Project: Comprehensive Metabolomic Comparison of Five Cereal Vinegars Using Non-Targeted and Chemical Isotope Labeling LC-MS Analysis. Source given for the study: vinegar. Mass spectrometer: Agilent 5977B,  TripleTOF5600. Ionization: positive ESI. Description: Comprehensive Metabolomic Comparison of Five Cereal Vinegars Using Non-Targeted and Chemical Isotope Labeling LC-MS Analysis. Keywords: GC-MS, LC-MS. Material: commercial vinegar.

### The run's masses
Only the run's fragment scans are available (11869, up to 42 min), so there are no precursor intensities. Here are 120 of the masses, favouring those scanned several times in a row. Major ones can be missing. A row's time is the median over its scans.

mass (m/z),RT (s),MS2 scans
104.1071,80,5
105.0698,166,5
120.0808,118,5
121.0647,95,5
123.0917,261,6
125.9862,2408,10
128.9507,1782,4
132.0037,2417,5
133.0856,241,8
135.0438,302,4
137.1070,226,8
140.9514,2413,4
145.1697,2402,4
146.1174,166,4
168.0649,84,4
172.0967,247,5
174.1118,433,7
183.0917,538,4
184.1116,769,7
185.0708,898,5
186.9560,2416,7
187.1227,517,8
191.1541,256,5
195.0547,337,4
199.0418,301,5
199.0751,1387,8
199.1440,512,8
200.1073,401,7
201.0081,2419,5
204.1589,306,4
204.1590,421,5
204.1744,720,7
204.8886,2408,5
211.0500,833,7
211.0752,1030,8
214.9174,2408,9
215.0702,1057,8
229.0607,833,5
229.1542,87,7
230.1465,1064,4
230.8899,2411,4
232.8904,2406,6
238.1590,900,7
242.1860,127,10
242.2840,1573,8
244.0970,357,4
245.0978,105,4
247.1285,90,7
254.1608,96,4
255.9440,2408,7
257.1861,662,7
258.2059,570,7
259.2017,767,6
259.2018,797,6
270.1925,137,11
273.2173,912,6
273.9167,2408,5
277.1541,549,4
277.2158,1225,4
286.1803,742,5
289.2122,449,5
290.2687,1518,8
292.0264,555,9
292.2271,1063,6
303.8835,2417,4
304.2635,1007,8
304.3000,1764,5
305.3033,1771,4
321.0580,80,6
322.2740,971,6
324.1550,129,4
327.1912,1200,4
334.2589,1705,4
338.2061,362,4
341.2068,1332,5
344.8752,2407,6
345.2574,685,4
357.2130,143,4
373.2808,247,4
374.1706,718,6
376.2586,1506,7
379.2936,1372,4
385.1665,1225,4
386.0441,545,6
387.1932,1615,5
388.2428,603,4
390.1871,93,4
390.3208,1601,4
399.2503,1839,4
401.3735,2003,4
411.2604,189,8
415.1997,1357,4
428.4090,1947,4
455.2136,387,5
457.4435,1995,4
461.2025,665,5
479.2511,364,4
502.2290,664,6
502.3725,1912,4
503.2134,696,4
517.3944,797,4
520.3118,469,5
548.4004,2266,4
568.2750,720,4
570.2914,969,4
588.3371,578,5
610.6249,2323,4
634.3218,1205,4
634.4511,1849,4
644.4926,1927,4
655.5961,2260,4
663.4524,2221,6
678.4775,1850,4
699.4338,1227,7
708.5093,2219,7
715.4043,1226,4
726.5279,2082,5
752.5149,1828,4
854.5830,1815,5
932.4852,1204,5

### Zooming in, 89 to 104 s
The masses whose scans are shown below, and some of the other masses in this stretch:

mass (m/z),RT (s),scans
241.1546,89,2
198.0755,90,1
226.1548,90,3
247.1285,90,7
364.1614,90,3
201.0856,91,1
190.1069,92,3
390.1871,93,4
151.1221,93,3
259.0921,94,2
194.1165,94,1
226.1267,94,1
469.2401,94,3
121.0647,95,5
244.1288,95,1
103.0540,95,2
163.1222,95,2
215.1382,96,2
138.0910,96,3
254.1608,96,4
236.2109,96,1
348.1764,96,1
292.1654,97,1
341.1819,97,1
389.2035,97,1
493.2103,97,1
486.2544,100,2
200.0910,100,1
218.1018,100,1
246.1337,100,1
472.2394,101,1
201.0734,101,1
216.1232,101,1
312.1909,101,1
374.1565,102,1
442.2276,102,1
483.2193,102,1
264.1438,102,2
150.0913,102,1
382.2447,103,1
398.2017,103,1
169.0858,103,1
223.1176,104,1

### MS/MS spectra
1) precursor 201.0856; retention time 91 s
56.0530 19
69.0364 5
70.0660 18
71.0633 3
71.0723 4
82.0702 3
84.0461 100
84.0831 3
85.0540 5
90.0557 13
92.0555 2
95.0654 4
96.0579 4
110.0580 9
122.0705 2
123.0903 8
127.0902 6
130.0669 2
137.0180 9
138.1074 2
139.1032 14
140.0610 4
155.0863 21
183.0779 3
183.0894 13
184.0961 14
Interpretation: Best ion formula, uncertain: C8H13N2O4+. Some main peaks are unassigned, so the spectrum may be mixed.

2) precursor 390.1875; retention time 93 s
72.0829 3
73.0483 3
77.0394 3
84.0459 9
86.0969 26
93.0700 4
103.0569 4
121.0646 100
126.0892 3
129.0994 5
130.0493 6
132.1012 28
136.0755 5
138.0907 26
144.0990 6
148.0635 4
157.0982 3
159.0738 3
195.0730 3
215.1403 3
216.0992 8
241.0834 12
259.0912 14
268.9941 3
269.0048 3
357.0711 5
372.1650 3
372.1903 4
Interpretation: Likely formula C16H27N3O8 ([M+H]+, ion C16H28N3O8+). (p = 0.97).
Annotated peaks: 259.0912 C10H15N2O6+; 241.0834 C10H13N2O5+; 138.0907 C8H12NO+; 136.0755 C8H10NO+; 132.1012 C6H14NO2+; 130.0493 C5H8NO3+; 121.0646 C8H9O+; 93.0700 C7H9+; 86.0969 C5H12N+

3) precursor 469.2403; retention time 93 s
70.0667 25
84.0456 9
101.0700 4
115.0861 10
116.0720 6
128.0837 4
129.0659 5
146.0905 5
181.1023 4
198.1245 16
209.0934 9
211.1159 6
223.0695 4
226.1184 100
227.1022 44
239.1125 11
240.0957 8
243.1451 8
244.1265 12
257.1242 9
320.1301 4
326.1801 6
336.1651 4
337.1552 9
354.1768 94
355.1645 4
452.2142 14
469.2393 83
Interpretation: Likely formula C20H32N6O7 ([M+H]+, ion C20H33N6O7+). (p = 0.99).
Annotated peaks: 469.2393 C20H33N6O7+ (precursor); 452.2142 C20H30N5O7+; 354.1768 C15H24N5O5+; 257.1242 C10H17N4O4+; 244.1265 C5H18N5O6+; 243.1451 C10H19N4O3+; 227.1022 C10H15N2O4+; 226.1184 C10H16N3O3+; 209.0934 C10H13N2O3+; 198.1245 C9H16N3O2+; 129.0659 C5H9N2O2+; 115.0861 C5H11N2O+; 84.0456 C4H6NO+
Structure candidates for C20H32N6O7 [M+H]+, most likely first: 0.16 NC(=O)CCC(NC(=O)C1CCCN1)C(=O)NC(CCC(N)=O)C(=O)N1CCCC1C(=O)O (in silico); 0.84 not listed

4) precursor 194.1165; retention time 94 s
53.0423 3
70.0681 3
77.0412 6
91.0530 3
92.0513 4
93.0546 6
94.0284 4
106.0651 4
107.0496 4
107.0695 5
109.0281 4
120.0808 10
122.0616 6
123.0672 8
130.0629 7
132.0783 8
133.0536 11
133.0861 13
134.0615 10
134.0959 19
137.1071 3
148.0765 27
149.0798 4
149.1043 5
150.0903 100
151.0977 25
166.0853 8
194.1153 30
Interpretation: Likely formula C11H15NO2 ([M+H]+, ion C11H16NO2+). (p = 0.83).
Annotated peaks: 166.0853 C9H12NO2+; 150.0903 C9H12NO+; 148.0765 C9H10NO+; 134.0959 C9H12N+; 120.0808 C8H10N+; 107.0496 C7H7O+

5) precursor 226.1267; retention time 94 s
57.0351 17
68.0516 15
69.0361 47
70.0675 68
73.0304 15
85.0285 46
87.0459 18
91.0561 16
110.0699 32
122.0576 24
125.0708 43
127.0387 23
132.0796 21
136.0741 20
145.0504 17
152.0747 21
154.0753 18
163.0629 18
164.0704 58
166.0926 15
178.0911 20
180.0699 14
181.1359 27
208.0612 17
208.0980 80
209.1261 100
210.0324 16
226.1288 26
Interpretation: Best ion formula, uncertain: C8H20NO6+. This spectrum alone may not be enough to confirm it. Some main peaks are unassigned, so the spectrum may be mixed.

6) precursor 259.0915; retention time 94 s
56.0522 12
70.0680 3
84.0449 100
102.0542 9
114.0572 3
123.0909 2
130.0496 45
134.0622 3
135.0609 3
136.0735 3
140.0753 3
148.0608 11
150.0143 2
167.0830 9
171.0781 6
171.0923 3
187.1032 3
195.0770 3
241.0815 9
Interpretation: [M+H-H2O]+ of C10H16N2O7; a weak lead is Glu-glu, NC(CCC(=O)O)C(=O)NC(CCC(=O)O)C(=O)O or something close to it. (p = 0.52).
Annotated peaks: 241.0815 C10H13N2O5+; 148.0608 C5H10NO4+; 130.0496 C5H8NO3+; 102.0542 C4H8NO2+; 84.0449 C4H6NO+

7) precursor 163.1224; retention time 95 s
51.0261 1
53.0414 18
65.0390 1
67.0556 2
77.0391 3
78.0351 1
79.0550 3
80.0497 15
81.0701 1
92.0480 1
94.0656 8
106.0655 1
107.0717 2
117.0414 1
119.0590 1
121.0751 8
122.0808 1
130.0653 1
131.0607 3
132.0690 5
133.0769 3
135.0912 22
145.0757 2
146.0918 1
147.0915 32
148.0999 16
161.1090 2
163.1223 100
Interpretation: Likely formula C10H14N2 ([M+H]+, ion C10H15N2+). (p = 0.99). Class: Diazines.
Annotated peaks: 163.1223 C10H15N2+ (precursor); 147.0915 C9H11N2+; 135.0912 C8H11N2+; 133.0769 C8H9N2+; 121.0751 C7H9N2+; 106.0655 C7H8N+; 94.0656 C6H8N+; 80.0497 C5H6N+; 79.0550 C6H7+; 78.0351 C5H4N+; 77.0391 C6H5+; 67.0556 C5H7+; 65.0390 C5H5+

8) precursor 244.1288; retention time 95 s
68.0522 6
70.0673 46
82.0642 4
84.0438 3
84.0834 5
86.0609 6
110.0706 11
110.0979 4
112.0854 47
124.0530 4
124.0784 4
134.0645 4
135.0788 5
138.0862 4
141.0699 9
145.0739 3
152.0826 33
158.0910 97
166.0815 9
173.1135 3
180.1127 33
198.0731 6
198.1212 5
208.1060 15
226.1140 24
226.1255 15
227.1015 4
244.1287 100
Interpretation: Losses from the precursor: CH2O2 + H2O to 180.1127. By mass alone: 86.0609 C4H8NO+.

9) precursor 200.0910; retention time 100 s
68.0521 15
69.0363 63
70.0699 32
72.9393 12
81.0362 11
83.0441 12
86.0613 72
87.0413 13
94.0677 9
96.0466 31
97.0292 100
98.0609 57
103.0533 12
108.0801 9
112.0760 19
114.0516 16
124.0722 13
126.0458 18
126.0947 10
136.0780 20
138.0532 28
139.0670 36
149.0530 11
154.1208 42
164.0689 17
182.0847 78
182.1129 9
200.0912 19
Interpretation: Likely formula C9H13NO4 ([M+H]+, ion C9H14NO4+). Some main peaks are unassigned, so the spectrum may be mixed.

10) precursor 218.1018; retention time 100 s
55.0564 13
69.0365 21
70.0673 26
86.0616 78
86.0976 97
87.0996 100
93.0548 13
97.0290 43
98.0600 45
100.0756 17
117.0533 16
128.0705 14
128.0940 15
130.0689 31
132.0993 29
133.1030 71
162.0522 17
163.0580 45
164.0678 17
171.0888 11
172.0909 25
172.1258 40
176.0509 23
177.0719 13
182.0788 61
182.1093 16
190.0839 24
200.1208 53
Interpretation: By mass alone: 93.0548 C3H9O3+, 86.0976 C5H12N+. Possible markers: 86.0976 (leucine or isoleucine immonium).

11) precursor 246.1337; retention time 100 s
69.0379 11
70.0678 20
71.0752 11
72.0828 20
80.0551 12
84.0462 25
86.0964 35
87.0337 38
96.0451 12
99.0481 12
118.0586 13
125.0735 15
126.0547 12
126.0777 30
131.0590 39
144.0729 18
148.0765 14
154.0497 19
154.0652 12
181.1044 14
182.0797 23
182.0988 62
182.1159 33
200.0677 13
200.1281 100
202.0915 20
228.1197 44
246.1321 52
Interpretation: Best ion formula, uncertain: C11H20NO5+.

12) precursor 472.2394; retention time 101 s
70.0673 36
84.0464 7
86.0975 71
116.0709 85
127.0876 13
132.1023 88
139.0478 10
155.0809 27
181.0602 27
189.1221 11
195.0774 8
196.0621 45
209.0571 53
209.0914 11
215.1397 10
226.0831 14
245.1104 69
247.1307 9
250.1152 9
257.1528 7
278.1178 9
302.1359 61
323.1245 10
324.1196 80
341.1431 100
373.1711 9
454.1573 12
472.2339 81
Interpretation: By mass alone: 127.0876 C6H11N2O+, 116.0709 C5H10NO2+, 86.0975 C5H12N+. Possible markers: 86.0975 (leucine or isoleucine immonium).

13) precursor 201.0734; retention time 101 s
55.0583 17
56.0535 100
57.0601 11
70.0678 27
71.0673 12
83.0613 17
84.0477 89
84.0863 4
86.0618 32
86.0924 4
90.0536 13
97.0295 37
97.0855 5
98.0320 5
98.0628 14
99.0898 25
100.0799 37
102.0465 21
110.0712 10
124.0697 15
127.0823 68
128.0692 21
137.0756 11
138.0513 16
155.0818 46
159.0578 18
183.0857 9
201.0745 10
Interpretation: Best ion formula, uncertain: C7H14NaO5+. This spectrum alone may not be enough to confirm it. Some main peaks are unassigned, so the spectrum may be mixed.

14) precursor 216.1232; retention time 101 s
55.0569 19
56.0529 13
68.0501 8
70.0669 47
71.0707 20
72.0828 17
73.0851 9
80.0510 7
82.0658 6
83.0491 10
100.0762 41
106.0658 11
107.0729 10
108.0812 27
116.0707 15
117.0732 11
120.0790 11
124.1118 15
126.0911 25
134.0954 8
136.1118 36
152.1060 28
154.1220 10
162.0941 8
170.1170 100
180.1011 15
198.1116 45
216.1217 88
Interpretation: Likely formula C10H17NO4 ([M+H]+, ion C10H18NO4+). (p = 0.98).
Annotated peaks: 216.1217 C10H18NO4+ (precursor); 198.1116 C10H16NO3+; 180.1011 C10H14NO2+; 170.1170 C9H16NO2+; 154.1220 C9H16NO+; 152.1060 C9H14NO+; 136.1118 C9H14N+; 134.0954 C9H12N+; 126.0911 C7H12NO+; 124.1118 C8H14N+; 116.0707 C5H10NO2+; 108.0812 C7H10N+; 106.0658 C7H8N+; 100.0762 C5H10NO+; 83.0491 C5H7O+; 82.0658 C5H8N+; 68.0501 C4H6N+

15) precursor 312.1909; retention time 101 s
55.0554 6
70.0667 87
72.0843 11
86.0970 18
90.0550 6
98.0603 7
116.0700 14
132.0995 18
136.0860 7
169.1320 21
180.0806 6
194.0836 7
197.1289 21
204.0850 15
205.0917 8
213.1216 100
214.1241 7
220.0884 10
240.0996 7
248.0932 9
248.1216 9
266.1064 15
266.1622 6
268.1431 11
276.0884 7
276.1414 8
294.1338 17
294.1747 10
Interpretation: Composition C15H26N3O4+; not identified further. This scan alone may not settle the call.

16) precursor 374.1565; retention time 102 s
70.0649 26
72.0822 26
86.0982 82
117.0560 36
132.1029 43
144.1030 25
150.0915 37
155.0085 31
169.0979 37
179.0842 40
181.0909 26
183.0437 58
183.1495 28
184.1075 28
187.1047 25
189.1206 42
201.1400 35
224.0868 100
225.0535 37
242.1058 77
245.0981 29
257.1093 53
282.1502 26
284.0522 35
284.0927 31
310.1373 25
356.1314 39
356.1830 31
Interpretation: By mass alone: 144.1030 C7H14NO2+, 132.1029 C6H14NO2+, 70.0649 C4H8N+. Possible markers: 70.0649 (proline immonium).

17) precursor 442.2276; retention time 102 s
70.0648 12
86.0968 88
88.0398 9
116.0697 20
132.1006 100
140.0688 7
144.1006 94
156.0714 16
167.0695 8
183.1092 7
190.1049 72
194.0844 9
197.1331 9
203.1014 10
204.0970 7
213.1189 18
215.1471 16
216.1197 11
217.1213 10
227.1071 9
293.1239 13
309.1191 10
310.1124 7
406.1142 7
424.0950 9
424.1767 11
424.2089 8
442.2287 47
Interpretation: By mass alone: 116.0697 C5H10NO2+, 88.0398 C3H6NO2+, 86.0968 C5H12N+, 70.0648 C4H8N+. Possible markers: 86.0968 (leucine or isoleucine immonium).

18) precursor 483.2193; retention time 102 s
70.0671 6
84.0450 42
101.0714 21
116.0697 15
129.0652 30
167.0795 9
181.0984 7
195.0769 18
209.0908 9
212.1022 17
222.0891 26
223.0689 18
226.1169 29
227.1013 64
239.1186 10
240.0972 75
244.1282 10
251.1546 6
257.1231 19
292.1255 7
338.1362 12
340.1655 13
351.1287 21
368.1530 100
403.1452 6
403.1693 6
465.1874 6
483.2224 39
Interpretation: Likely formula C20H30N6O8 ([M+H]+, ion C20H31N6O8+). (p = 0.93).
Annotated peaks: 483.2224 C20H31N6O8+ (precursor); 340.1655 C19H22N3O3+; 338.1362 C15H20N3O6+; 292.1255 C9H18N5O6+; 251.1546 C17H19N2+; 244.1282 C10H18N3O4+; 240.0972 C10H14N3O4+; 239.1186 C15H15N2O+; 212.1022 C9H14N3O3+; 195.0769 C9H11N2O3+; 181.0984 C9H13N2O2+; 129.0652 C5H9N2O2+; 116.0697 C5H10NO2+; 101.0714 C4H9N2O+; 84.0450 C4H6NO+
Structure candidates for C20H30N6O8 [M+H]+, most likely first: 0.20 NC(=O)CCC(NC(=O)C1CCC(=O)N1)C(=O)NC(CCC(N)=O)C(=O)N1CCCC1C(=O)O (in silico); 0.80 not listed

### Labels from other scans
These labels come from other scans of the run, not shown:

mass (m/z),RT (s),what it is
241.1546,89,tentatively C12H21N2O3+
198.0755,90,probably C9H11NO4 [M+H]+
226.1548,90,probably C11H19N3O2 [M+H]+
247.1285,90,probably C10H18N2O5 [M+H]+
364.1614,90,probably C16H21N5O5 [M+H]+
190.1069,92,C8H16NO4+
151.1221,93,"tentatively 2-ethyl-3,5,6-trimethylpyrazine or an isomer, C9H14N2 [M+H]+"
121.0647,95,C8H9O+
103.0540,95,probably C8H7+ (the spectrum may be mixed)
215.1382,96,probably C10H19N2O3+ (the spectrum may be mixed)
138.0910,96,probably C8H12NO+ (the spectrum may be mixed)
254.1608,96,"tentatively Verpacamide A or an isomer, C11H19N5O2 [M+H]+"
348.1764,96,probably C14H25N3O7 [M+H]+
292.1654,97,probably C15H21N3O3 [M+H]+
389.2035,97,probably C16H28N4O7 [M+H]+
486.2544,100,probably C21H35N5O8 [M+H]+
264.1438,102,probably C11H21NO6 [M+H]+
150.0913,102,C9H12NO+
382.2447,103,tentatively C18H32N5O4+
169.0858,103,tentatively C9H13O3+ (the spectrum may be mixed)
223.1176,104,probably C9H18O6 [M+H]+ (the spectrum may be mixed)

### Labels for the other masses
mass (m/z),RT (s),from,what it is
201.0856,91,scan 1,tentatively C8H13N2O4+ (the spectrum may be mixed)
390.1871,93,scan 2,probably C16H27N3O8 [M+H]+
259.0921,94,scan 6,"tentatively Glu-glu or an isomer, C10H16N2O7 [M+H-H2O]+"
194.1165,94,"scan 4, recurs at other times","probably C11H15NO2 [M+H]+ (perhaps background, or a peak's tail)"
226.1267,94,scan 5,tentatively C8H20NO6+ (the spectrum may be mixed)
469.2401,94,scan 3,probably C20H32N6O7 [M+H]+
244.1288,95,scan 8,unknown
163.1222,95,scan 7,probably C10H14N2 [M+H]+
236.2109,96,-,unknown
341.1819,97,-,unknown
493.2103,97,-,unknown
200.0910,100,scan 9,probably C9H13NO4 [M+H]+ (the spectrum may be mixed)
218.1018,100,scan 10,unknown
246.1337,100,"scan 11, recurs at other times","tentatively C11H20NO5+ (perhaps background, or a peak's tail)"
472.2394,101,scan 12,unknown
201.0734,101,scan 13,tentatively C7H14NaO5+ (the spectrum may be mixed)
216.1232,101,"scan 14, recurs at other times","probably C10H17NO4 [M+H]+ (perhaps background, or a peak's tail)"
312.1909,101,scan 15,probably C15H26N3O4+
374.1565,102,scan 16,unknown
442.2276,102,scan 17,unknown
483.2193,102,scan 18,probably C20H30N6O8 [M+H]+
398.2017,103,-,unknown